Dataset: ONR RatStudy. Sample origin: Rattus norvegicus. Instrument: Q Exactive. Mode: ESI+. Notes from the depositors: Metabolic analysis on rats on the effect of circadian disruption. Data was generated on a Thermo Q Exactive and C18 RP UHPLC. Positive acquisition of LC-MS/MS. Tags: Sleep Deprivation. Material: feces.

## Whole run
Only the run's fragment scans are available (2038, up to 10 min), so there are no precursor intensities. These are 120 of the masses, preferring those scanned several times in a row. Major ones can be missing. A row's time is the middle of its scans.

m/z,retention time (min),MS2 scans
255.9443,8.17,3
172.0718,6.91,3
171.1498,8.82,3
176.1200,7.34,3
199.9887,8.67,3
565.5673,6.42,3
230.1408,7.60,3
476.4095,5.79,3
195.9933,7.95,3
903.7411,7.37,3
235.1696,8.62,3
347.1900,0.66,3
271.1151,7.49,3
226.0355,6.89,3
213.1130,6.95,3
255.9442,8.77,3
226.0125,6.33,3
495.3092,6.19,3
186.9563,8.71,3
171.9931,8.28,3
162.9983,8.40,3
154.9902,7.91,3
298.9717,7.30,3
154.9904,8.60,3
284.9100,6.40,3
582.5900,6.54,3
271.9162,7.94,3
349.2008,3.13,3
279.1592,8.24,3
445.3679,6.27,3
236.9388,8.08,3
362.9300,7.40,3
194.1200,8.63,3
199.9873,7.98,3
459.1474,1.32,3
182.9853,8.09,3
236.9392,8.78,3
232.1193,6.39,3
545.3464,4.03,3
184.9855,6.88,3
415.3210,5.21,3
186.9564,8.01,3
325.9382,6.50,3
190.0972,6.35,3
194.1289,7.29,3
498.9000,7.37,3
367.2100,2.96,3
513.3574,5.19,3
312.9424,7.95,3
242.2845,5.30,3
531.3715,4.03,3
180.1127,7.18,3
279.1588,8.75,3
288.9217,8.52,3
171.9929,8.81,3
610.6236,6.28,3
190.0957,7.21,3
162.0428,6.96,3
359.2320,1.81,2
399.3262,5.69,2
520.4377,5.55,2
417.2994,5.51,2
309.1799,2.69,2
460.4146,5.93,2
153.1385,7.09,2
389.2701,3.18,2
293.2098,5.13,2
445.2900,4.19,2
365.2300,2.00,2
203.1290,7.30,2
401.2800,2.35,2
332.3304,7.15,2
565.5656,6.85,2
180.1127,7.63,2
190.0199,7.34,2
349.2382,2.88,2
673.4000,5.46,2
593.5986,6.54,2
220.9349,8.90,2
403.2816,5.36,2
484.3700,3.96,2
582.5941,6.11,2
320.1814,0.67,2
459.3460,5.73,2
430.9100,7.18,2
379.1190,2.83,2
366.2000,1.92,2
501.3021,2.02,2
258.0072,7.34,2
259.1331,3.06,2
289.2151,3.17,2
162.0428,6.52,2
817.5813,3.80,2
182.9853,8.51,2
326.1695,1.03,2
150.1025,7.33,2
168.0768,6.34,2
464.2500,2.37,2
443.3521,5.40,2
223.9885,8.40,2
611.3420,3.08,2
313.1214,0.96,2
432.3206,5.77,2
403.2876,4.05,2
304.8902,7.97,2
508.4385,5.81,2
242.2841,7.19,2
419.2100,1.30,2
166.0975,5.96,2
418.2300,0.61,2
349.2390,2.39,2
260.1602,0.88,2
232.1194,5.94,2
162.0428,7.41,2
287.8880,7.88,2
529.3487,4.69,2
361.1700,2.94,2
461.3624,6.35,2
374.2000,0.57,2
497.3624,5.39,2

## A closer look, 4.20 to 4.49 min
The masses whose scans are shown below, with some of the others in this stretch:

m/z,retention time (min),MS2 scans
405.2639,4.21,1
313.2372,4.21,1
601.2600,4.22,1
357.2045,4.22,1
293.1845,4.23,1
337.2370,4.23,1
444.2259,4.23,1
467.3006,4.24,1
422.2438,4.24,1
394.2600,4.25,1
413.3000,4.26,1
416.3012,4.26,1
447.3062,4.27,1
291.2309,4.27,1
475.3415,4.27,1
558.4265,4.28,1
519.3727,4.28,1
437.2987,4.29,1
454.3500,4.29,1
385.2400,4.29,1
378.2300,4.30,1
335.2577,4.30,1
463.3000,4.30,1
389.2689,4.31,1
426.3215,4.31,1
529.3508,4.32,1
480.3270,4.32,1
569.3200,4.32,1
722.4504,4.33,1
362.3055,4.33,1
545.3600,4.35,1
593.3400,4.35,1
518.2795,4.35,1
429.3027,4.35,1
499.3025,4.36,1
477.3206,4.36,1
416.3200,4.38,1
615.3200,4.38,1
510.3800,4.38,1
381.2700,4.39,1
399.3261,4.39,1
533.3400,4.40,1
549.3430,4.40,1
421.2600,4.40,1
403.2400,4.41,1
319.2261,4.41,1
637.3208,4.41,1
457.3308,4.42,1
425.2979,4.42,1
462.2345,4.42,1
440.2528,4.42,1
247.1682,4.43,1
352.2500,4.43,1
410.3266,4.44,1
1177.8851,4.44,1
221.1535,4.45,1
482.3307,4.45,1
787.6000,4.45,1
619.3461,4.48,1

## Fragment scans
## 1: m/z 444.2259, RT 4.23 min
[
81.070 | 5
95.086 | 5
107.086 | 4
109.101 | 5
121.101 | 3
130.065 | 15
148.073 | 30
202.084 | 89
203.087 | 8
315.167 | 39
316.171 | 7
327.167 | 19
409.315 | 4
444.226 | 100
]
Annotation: Tentative composition C25H31N3NaO3+. This scan alone may not settle the call. Estimated probability 0.86.
Fragment ions:
  444.226 = C25H31N3NaO3+ precursor
  327.167 = C17H24N2NaO3+
  315.167 = C16H24N2NaO3+
  202.084 = C10H13NNaO2+
  148.073 = C7H11NNaO+
  130.065 = C9H8N+
  109.101 = C8H13+
  107.086 = C8H11+
  95.086 = C7H11+
  81.070 = C6H9+

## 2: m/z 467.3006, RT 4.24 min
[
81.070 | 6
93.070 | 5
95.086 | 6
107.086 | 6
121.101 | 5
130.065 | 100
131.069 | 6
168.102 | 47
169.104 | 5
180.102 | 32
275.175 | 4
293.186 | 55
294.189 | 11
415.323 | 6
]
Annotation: Fragments with one fitting formula: 130.065 C9H8N+, 121.101 C9H13+, 107.086 C8H11+, 95.086 C7H11+, 81.070 C6H9+. Possible markers: 130.065 (indole methylene).

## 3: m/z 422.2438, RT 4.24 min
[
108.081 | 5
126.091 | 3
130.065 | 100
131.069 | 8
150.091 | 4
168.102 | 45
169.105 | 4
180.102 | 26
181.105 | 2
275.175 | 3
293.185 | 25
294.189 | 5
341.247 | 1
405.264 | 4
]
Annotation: Likely formula C25H31N3O3 ([M+H]+, ion C25H32N3O3+). Estimated probability 0.90.
Fragment ions:
  293.185 = C16H25N2O3+
  180.102 = C10H14NO2+
  168.102 = C9H14NO2+
  130.065 = C9H8N+
  108.081 = C7H10N+

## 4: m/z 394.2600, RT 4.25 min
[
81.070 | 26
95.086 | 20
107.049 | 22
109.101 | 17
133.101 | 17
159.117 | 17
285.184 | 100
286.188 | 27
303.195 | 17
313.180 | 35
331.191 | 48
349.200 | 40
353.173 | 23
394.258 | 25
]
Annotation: Likely formula C22H32O5 ([M+NH4]+, ion C22H36NO5+). Estimated probability 0.93.
Fragment ions:
  394.258 = C22H36NO5+ precursor
  349.200 = C20H29O5+ loss of C2H7N
  331.191 = C20H27O4+
  313.180 = C20H25O3+
  303.195 = C19H27O3+ loss of C3H9NO2
  285.184 = C19H25O2+
  159.117 = C12H15+
  133.101 = C10H13+
  109.101 = C8H13+
  107.049 = C7H7O+
  95.086 = C7H11+
  81.070 = C6H9+
Chance of each structure for C22H32O5 [M+NH4]+:
  CCOC1C=C(CCC2(C)C(C)CCC3(C)C(C(=O)O)=CCCC32)C(=O)O1 0.07
  CCOC1OC(=O)C2=C1C1(C)CCC3C(C)(C(=O)O)CCCC3(C)C1CC2 (in silico) 0.04
  CCOC12CC3C(CCC4C(C)(C(=O)O)CCCC34C)C(C)C1=CC(=O)O2 (in silico) 0.03
  something else 0.86

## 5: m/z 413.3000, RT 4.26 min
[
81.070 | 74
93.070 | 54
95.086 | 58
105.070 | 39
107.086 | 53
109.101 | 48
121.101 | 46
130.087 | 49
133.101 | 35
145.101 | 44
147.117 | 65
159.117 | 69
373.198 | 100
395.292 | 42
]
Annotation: Fragments with one fitting formula: 159.117 C12H15+, 147.117 C11H15+, 145.101 C11H13+, 133.101 C10H13+, 130.087 C6H12NO2+, 121.101 C9H13+, 109.101 C8H13+, 107.086 C8H11+, 105.070 C8H9+, 95.086 C7H11+, 93.070 C7H9+, 81.070 C6H9+.

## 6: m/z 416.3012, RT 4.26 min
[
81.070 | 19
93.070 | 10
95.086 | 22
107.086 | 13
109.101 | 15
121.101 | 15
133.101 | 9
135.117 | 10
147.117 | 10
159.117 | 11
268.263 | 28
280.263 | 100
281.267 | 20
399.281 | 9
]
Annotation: Ranked ion formulas (unconfirmed): C22H42NO6+, score 0.90. Top candidate: [M+H]+ of C22H41NO6. Under C22H42NO6+: assigned product ions: 280.263 C18H34NO+, 268.263 C17H34NO+, 159.117 C12H15+, 147.117 C11H15+, 135.117 C10H15+, 133.101 C10H13+, 121.101 C9H13+, 109.101 C8H13+, 107.086 C8H11+, 95.086 C7H11+, 93.070 C7H9+, 81.070 C6H9+.

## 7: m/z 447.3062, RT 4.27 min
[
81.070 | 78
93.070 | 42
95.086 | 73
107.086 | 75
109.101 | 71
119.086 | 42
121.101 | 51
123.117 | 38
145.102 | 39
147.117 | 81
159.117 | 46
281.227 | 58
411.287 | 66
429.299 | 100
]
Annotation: Ranked ion formulas (unconfirmed): C22H43N2O7+, score 0.81. Top candidate: [M+H]+ of C22H42N2O7. Under C22H43N2O7+: fragments: 429.299 C22H41N2O6+, 411.287 C22H39N2O5+, 281.227 C21H29+, 159.117 C12H15+, 147.117 C11H15+, 145.102 C11H13+, 123.117 C9H15+, 121.101 C9H13+, 119.086 C9H11+, 109.101 C8H13+, 107.086 C8H11+, 95.086 C7H11+, 93.070 C7H9+, 81.070 C6H9+.

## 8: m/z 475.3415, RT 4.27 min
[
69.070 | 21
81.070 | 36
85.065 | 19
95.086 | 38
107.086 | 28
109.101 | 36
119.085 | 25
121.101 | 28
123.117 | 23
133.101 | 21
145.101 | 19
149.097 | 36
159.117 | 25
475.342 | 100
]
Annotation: Tentative composition C29H47O5+. Estimated probability 0.76.
Fragment ions:
  475.342 = C29H47O5+ precursor
  159.117 = C12H15+
  149.097 = C10H13O+
  145.101 = C11H13+
  133.101 = C10H13+
  123.117 = C9H15+
  121.101 = C9H13+
  119.085 = C9H11+
  109.101 = C8H13+
  107.086 = C8H11+
  95.086 = C7H11+
  85.065 = C5H9O+
  81.070 = C6H9+
  69.070 = C5H9+

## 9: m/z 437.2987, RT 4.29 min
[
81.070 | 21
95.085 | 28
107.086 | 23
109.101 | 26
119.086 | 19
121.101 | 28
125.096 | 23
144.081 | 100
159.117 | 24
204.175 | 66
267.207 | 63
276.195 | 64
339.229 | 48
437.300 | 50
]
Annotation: Likely formula C24H40N2O5 ([M+H]+, ion C24H41N2O5+). Estimated probability 0.78.
Fragment ions:
  437.300 = C24H41N2O5+ precursor
  339.229 = C18H31N2O4+ loss of C6H10O
  276.195 = C17H26NO2+
  267.207 = C15H27N2O2+
  204.175 = C14H22N+
  159.117 = C12H15+
  144.081 = C10H10N+
  125.096 = C8H13O+
  121.101 = C9H13+
  119.086 = C9H11+
  109.101 = C8H13+
  107.086 = C8H11+
  95.085 = C7H11+
  81.070 = C6H9+

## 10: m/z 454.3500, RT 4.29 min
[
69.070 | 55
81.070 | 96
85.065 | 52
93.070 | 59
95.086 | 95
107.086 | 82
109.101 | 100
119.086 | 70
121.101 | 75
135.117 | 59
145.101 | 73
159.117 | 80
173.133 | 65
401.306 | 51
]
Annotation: Likely formula C26H44O5 ([M+NH4]+, ion C26H48NO5+). Estimated probability 0.88.
Fragment ions:
  401.306 = C26H41O3+ loss of 2 H2O + NH3
  173.133 = C13H17+
  159.117 = C12H15+
  145.101 = C11H13+
  135.117 = C10H15+
  121.101 = C9H13+
  119.086 = C9H11+
  109.101 = C8H13+
  107.086 = C8H11+
  95.086 = C7H11+
  93.070 = C7H9+
  85.065 = C5H9O+
  81.070 = C6H9+
  69.070 = C5H9+

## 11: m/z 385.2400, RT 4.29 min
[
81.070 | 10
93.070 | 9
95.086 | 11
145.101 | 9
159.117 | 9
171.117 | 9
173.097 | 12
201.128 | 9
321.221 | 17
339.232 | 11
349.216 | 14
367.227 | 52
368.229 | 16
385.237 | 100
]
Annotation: Tentative composition C24H33O4+. This scan alone may not settle the call. Estimated probability 0.86.
Fragment ions:
  385.237 = C24H33O4+ precursor
  367.227 = C24H31O3+ loss of H2O
  349.216 = C24H29O2+ loss of 2 H2O
  339.232 = C23H31O2+ loss of CH2O2
  321.221 = C23H29O+ loss of CH2O2 + H2O
  201.128 = C14H17O+
  173.097 = C12H13O+
  171.117 = C13H15+
  159.117 = C12H15+
  145.101 = C11H13+
  95.086 = C7H11+
  93.070 = C7H9+
  81.070 = C6H9+
Chance of each structure for C24H32O4 [M+H]+:
  CC(CCC(=O)O)C1CCC2C3C=CC4=CC(=O)CCC4(C)C3CC(=O)C12C 0.20
  CC12CCC3C(CCC4=CC(=O)CCC43C)C1=CCC2C(C=O)CCC(=O)O 0.08
  something else 0.72

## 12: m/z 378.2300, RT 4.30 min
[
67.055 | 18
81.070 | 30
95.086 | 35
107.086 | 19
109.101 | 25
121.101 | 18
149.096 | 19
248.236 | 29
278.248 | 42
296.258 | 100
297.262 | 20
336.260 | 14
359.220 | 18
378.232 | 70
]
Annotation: Tentative composition C18H36NO5S+. This scan alone may not settle the call. Estimated probability 0.77.
Fragment ions:
  378.232 = C18H36NO5S+ precursor
  296.258 = C18H34NO2+ loss of H2O3S
  278.248 = C18H32NO+
  149.096 = C10H13O+
  121.101 = C9H13+
  109.101 = C8H13+
  107.086 = C8H11+
  95.086 = C7H11+
  81.070 = C6H9+
  67.055 = C5H7+

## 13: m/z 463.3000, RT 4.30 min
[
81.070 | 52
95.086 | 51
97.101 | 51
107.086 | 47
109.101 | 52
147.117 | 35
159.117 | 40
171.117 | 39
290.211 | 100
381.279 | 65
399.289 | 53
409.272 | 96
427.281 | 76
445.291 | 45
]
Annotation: Neutral losses: H2O to 445.291, 2 H2O to 427.281. Fragments with one fitting formula: 171.117 C13H15+, 159.117 C12H15+, 147.117 C11H15+, 109.101 C8H13+, 107.086 C8H11+, 97.101 C7H13+, 95.086 C7H11+, 81.070 C6H9+.

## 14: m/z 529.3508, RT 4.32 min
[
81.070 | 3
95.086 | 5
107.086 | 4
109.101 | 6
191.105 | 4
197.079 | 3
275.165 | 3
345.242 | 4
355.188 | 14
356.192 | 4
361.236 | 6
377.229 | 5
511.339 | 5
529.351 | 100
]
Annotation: Likely formula C30H50O6 ([M+Na]+, ion C30H50NaO6+). Estimated probability 0.89.
Fragment ions:
  529.351 = C30H50NaO6+ precursor
  511.339 = C30H48NaO5+ loss of H2O
  377.229 = C20H34NaO5+
  355.188 = C20H28NaO4+
  275.165 = C17H23O3+
  197.079 = C8H14NaO4+
  191.105 = C10H16NaO2+
  109.101 = C8H13+
  107.086 = C8H11+
  95.086 = C7H11+
  81.070 = C6H9+

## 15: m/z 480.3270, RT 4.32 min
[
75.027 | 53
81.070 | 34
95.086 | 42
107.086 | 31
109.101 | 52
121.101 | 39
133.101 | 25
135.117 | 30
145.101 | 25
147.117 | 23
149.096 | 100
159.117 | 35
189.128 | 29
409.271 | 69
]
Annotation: Fragments with one fitting formula: 159.117 C12H15+, 147.117 C11H15+, 145.101 C11H13+, 135.117 C10H15+, 133.101 C10H13+, 121.101 C9H13+, 109.101 C8H13+, 107.086 C8H11+, 95.086 C7H11+, 81.070 C6H9+.

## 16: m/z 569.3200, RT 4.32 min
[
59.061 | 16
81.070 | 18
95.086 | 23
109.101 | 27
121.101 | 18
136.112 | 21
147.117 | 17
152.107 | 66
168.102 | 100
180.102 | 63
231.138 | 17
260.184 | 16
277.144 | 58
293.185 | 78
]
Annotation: Fragments with one fitting formula: 147.117 C11H15+, 136.112 C9H14N+, 121.101 C9H13+, 109.101 C8H13+, 95.086 C7H11+, 81.070 C6H9+, 59.061 C2H7N2+.

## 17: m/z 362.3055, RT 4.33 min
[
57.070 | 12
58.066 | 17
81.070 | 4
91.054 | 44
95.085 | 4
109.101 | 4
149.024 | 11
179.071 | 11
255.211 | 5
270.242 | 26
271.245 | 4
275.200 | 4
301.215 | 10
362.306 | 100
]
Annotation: [M]+ of C23H40NO2; probably C[N+](C)(CCCCCCCCCCCCCC(=O)O)Cc1ccccc1 or a near isomer. Estimated probability 0.74. Class: Benzene and substituted derivatives.
Fragment ions:
  362.306 = C23H40NO2+ precursor
  275.200 = C18H27O2+ loss of C5H13N
  270.242 = C16H32NO2+ loss of C7H8
  109.101 = C8H13+
  95.085 = C7H11+
  91.054 = C7H7+
  81.070 = C6H9+
  58.066 = C3H8N+
  57.070 = C4H9+

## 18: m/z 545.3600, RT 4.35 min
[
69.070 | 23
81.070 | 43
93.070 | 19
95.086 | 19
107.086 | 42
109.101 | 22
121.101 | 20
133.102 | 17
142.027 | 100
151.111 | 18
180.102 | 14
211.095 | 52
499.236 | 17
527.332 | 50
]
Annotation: Fragments with one fitting formula: 133.102 C10H13+, 121.101 C9H13+, 109.101 C8H13+, 107.086 C8H11+, 95.086 C7H11+, 93.070 C7H9+, 81.070 C6H9+, 69.070 C5H9+.

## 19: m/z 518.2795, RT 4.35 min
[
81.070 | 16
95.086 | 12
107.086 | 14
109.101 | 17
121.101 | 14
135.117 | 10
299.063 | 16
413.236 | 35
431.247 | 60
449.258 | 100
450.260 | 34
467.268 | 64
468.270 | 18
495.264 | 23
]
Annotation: Fragments with one fitting formula: 135.117 C10H15+, 121.101 C9H13+, 109.101 C8H13+, 107.086 C8H11+, 95.086 C7H11+, 81.070 C6H9+. Ranked ion formulas (unconfirmed): C25H44NO8S+, score 0.09.

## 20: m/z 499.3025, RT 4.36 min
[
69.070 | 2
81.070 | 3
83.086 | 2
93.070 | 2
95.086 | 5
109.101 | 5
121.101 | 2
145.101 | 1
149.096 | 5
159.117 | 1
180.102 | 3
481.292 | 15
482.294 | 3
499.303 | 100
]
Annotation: Likely formula C28H44O6 ([M+Na]+, ion C28H44NaO6+). Estimated probability 0.86.
Fragment ions:
  499.303 = C28H44NaO6+ precursor
  481.292 = C28H42NaO5+ loss of H2O
  159.117 = C12H15+
  149.096 = C10H13O+
  145.101 = C11H13+
  121.101 = C9H13+
  109.101 = C8H13+
  95.086 = C7H11+
  93.070 = C7H9+
  83.086 = C6H11+
  81.070 = C6H9+
  69.070 = C5H9+

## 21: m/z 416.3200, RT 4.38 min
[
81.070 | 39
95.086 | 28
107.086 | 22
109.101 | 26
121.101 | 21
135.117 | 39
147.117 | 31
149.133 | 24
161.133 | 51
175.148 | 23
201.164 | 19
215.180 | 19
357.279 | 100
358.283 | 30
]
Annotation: Fragments with one fitting formula: 161.133 C12H17+, 149.133 C11H17+, 147.117 C11H15+, 135.117 C10H15+, 121.101 C9H13+, 109.101 C8H13+, 107.086 C8H11+, 95.086 C7H11+, 81.070 C6H9+.

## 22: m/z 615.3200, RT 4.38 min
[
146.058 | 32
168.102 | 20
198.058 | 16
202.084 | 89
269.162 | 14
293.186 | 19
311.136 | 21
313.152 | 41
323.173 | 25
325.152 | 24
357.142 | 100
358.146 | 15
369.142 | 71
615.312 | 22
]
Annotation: Likely formula C33H44N4O6 ([M+Na]+, ion C33H44N4NaO6+). Estimated probability 0.78. Class: Tetrapyrroles and derivatives.
Fragment ions:
  615.312 = C33H44N4NaO6+ precursor
  369.142 = C18H22N2NaO5+
  357.142 = C17H22N2NaO5+
  202.084 = C10H13NNaO2+
  168.102 = C9H14NO2+
  146.058 = C7H9NNaO+
Chance of each structure for C33H44N4O6 [M+Na]+:
  C=CC1=C(C)C(Cc2[nH]c(CC3=C(CCC(=O)O)C(C)C(=CC4NC(=O)C(C)C4CC)N3)c(CCC(=O)O)c2C)NC1=O 0.23
  something else 0.77

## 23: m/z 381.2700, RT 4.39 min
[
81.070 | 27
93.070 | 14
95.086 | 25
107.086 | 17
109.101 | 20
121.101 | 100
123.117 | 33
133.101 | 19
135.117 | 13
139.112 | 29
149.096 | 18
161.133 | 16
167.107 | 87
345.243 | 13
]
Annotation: Fragments with one fitting formula: 161.133 C12H17+, 135.117 C10H15+, 133.101 C10H13+, 123.117 C9H15+, 121.101 C9H13+, 109.101 C8H13+, 107.086 C8H11+, 95.086 C7H11+, 93.070 C7H9+, 81.070 C6H9+.

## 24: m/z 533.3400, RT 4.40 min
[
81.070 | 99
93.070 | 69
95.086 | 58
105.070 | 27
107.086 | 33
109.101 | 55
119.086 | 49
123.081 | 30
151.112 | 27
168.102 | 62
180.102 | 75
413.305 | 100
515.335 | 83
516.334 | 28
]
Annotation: Fragments with one fitting formula: 123.081 C8H11O+, 119.086 C9H11+, 109.101 C8H13+, 107.086 C8H11+, 105.070 C8H9+, 95.086 C7H11+, 93.070 C7H9+, 81.070 C6H9+.

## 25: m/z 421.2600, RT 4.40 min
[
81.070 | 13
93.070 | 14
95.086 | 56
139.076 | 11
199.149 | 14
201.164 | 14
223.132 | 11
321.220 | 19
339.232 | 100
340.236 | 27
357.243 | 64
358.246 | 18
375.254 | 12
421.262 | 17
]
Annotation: Likely formula C24H36O6 ([M+H]+, ion C24H37O6+). Estimated probability 0.87. Class: Steroids and steroid derivatives.
Fragment ions:
  421.262 = C24H37O6+ precursor
  375.254 = C23H35O4+ loss of CH2O2
  357.243 = C23H33O3+ loss of CH2O2 + H2O
  339.232 = C23H31O2+
  321.220 = C23H29O+
  223.132 = C13H19O3+
  201.164 = C15H21+
  199.149 = C15H19+
  139.076 = C8H11O2+
  95.086 = C7H11+
  93.070 = C7H9+
  81.070 = C6H9+

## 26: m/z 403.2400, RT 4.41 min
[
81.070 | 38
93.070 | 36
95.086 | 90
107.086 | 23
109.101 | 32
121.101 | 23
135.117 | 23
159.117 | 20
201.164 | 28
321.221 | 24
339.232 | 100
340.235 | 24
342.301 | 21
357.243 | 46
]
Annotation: Fragments with one fitting formula: 159.117 C12H15+, 135.117 C10H15+, 121.101 C9H13+, 109.101 C8H13+, 107.086 C8H11+, 95.086 C7H11+, 93.070 C7H9+, 81.070 C6H9+. Ranked ion formulas (unconfirmed): C24H36O3P+, score 0.16.

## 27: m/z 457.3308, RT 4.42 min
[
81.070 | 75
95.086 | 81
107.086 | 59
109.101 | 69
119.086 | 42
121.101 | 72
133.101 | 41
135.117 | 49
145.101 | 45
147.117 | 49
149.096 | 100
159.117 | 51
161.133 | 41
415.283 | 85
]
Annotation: Tentative composition C29H45O4+. This ion alone may not settle the call. Estimated probability 0.85.
Fragment ions:
  415.283 = C26H39O4+ loss of C3H6
  161.133 = C12H17+
  159.117 = C12H15+
  149.096 = C10H13O+
  147.117 = C11H15+
  145.101 = C11H13+
  135.117 = C10H15+
  133.101 = C10H13+
  121.101 = C9H13+
  119.086 = C9H11+
  109.101 = C8H13+
  107.086 = C8H11+
  95.086 = C7H11+
  81.070 = C6H9+

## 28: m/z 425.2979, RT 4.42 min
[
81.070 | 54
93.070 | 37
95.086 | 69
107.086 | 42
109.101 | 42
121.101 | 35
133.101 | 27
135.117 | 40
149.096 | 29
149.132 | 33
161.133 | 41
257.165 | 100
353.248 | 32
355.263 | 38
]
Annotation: Fragments with one fitting formula: 161.133 C12H17+, 149.132 C11H17+, 149.096 C10H13O+, 135.117 C10H15+, 133.101 C10H13+, 121.101 C9H13+, 109.101 C8H13+, 107.086 C8H11+, 95.086 C7H11+, 93.070 C7H9+, 81.070 C6H9+.

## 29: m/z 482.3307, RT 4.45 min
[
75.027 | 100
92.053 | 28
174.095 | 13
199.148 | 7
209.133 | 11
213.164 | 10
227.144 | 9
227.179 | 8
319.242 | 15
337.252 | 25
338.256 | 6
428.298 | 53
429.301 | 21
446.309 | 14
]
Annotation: Likely formula C27H47NO4S ([M+H]+, ion C27H48NO4S+). Estimated probability 0.97. Class: Steroids and steroid derivatives.
Fragment ions:
  446.309 = C27H44NO2S+ loss of 2 H2O
  428.298 = C27H42NOS+ loss of 3 H2O
  337.252 = C24H33O+
  319.242 = C24H31+
  227.179 = C17H23+
  227.144 = C16H19O+
  213.164 = C16H21+
  209.133 = C16H17+
  199.148 = C15H19+
  174.095 = C8H16NOS+
  92.053 = C3H10NS+
  75.027 = C3H7S+
Chance of each structure for C27H47NO4S [M+H]+:
  CSCCNC(=O)CCC(C)C1CCC2C3C(O)CC4CC(O)CCC4(C)C3CC(O)C12C 0.45
  CSCCNC(=O)CCC(C)C1CCC2C3C(O)C(O)C4CC(O)CCC4(C)C3CCC12C 0.14
  CSCCNC(=O)CCC(C)C1C(O)CC2C3C(O)CC4CC(O)CCC4(C)C3CCC21C (in silico) 0.03
  something else 0.38

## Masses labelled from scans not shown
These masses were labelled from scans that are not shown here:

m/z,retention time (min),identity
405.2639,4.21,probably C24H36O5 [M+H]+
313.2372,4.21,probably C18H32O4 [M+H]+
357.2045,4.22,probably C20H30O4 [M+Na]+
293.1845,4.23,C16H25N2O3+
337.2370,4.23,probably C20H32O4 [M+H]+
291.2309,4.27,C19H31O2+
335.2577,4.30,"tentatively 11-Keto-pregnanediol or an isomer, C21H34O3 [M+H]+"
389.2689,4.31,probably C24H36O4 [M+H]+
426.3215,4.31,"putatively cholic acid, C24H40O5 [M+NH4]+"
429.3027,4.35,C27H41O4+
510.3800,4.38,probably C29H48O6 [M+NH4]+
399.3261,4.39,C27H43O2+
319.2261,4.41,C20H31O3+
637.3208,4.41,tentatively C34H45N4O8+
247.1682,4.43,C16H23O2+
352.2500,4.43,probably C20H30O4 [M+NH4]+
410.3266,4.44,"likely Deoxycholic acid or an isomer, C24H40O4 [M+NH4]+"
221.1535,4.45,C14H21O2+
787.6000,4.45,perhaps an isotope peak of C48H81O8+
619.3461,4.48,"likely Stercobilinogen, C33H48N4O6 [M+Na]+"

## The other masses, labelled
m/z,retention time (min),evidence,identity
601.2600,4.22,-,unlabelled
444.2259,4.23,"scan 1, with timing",probably [M+Na]+ of the molecule that gives 422.2438 (C25H31N3O3)
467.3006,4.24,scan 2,unlabelled
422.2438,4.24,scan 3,probably C25H31N3O3 [M+H]+
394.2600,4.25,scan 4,probably C22H32O5 [M+NH4]+
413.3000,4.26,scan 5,unlabelled
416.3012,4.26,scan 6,unlabelled
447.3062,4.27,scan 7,unlabelled
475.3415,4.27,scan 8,tentatively C29H47O5+
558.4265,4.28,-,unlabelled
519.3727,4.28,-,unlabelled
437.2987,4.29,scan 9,probably C24H40N2O5 [M+H]+
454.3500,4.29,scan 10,probably C26H44O5 [M+NH4]+
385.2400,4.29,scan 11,tentatively C24H33O4+
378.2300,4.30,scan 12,tentatively C18H36NO5S+
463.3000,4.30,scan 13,unlabelled
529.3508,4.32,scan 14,probably C30H50O6 [M+Na]+
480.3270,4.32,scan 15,unlabelled
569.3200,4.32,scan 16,unlabelled
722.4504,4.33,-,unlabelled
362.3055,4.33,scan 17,"likely C[N+](C)(CCCCCCCCCCCCCC(=O)O)Cc1ccccc1 or an isomer, C23H40NO2 [M]+"
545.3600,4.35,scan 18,unlabelled
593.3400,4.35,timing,probably [M+H]+ of the molecule that gives 615.3200 (C33H44N4O6)
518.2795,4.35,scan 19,unlabelled
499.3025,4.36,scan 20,probably C28H44O6 [M+Na]+
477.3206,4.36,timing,probably [M+H]+ of the molecule that gives 499.3025 (C28H44O6)
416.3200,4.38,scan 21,unlabelled
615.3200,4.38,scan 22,probably C33H44N4O6 [M+Na]+
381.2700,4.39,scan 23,unlabelled
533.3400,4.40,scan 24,unlabelled
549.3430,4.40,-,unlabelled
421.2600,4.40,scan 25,probably C24H36O6 [M+H]+
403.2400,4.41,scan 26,unlabelled
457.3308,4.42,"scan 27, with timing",probably [M+H-2H2O]+ of the molecule that gives 510.3800 (C29H48O6)
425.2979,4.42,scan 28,unlabelled
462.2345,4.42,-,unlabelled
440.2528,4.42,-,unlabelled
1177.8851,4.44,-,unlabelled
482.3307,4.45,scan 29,probably C27H47NO4S [M+H]+

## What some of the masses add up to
- At 4.24 min, 2 masses probably come from one molecule, C25H31N3O3: 422.2438 [M+H]+ and 444.2259 [M+Na]+.
- At 4.36 min, 2 masses probably come from one molecule, C28H44O6: 499.3025 [M+Na]+ and 477.3206 [M+H]+.
- At 4.38 min, 2 masses probably come from one molecule, C33H44N4O6: 615.3200 [M+Na]+ and 593.3400 [M+H]+.
- At 4.38 min, 2 masses probably come from one molecule, C29H48O6: 510.3800 [M+NH4]+ and 457.3308 [M+H-2H2O]+.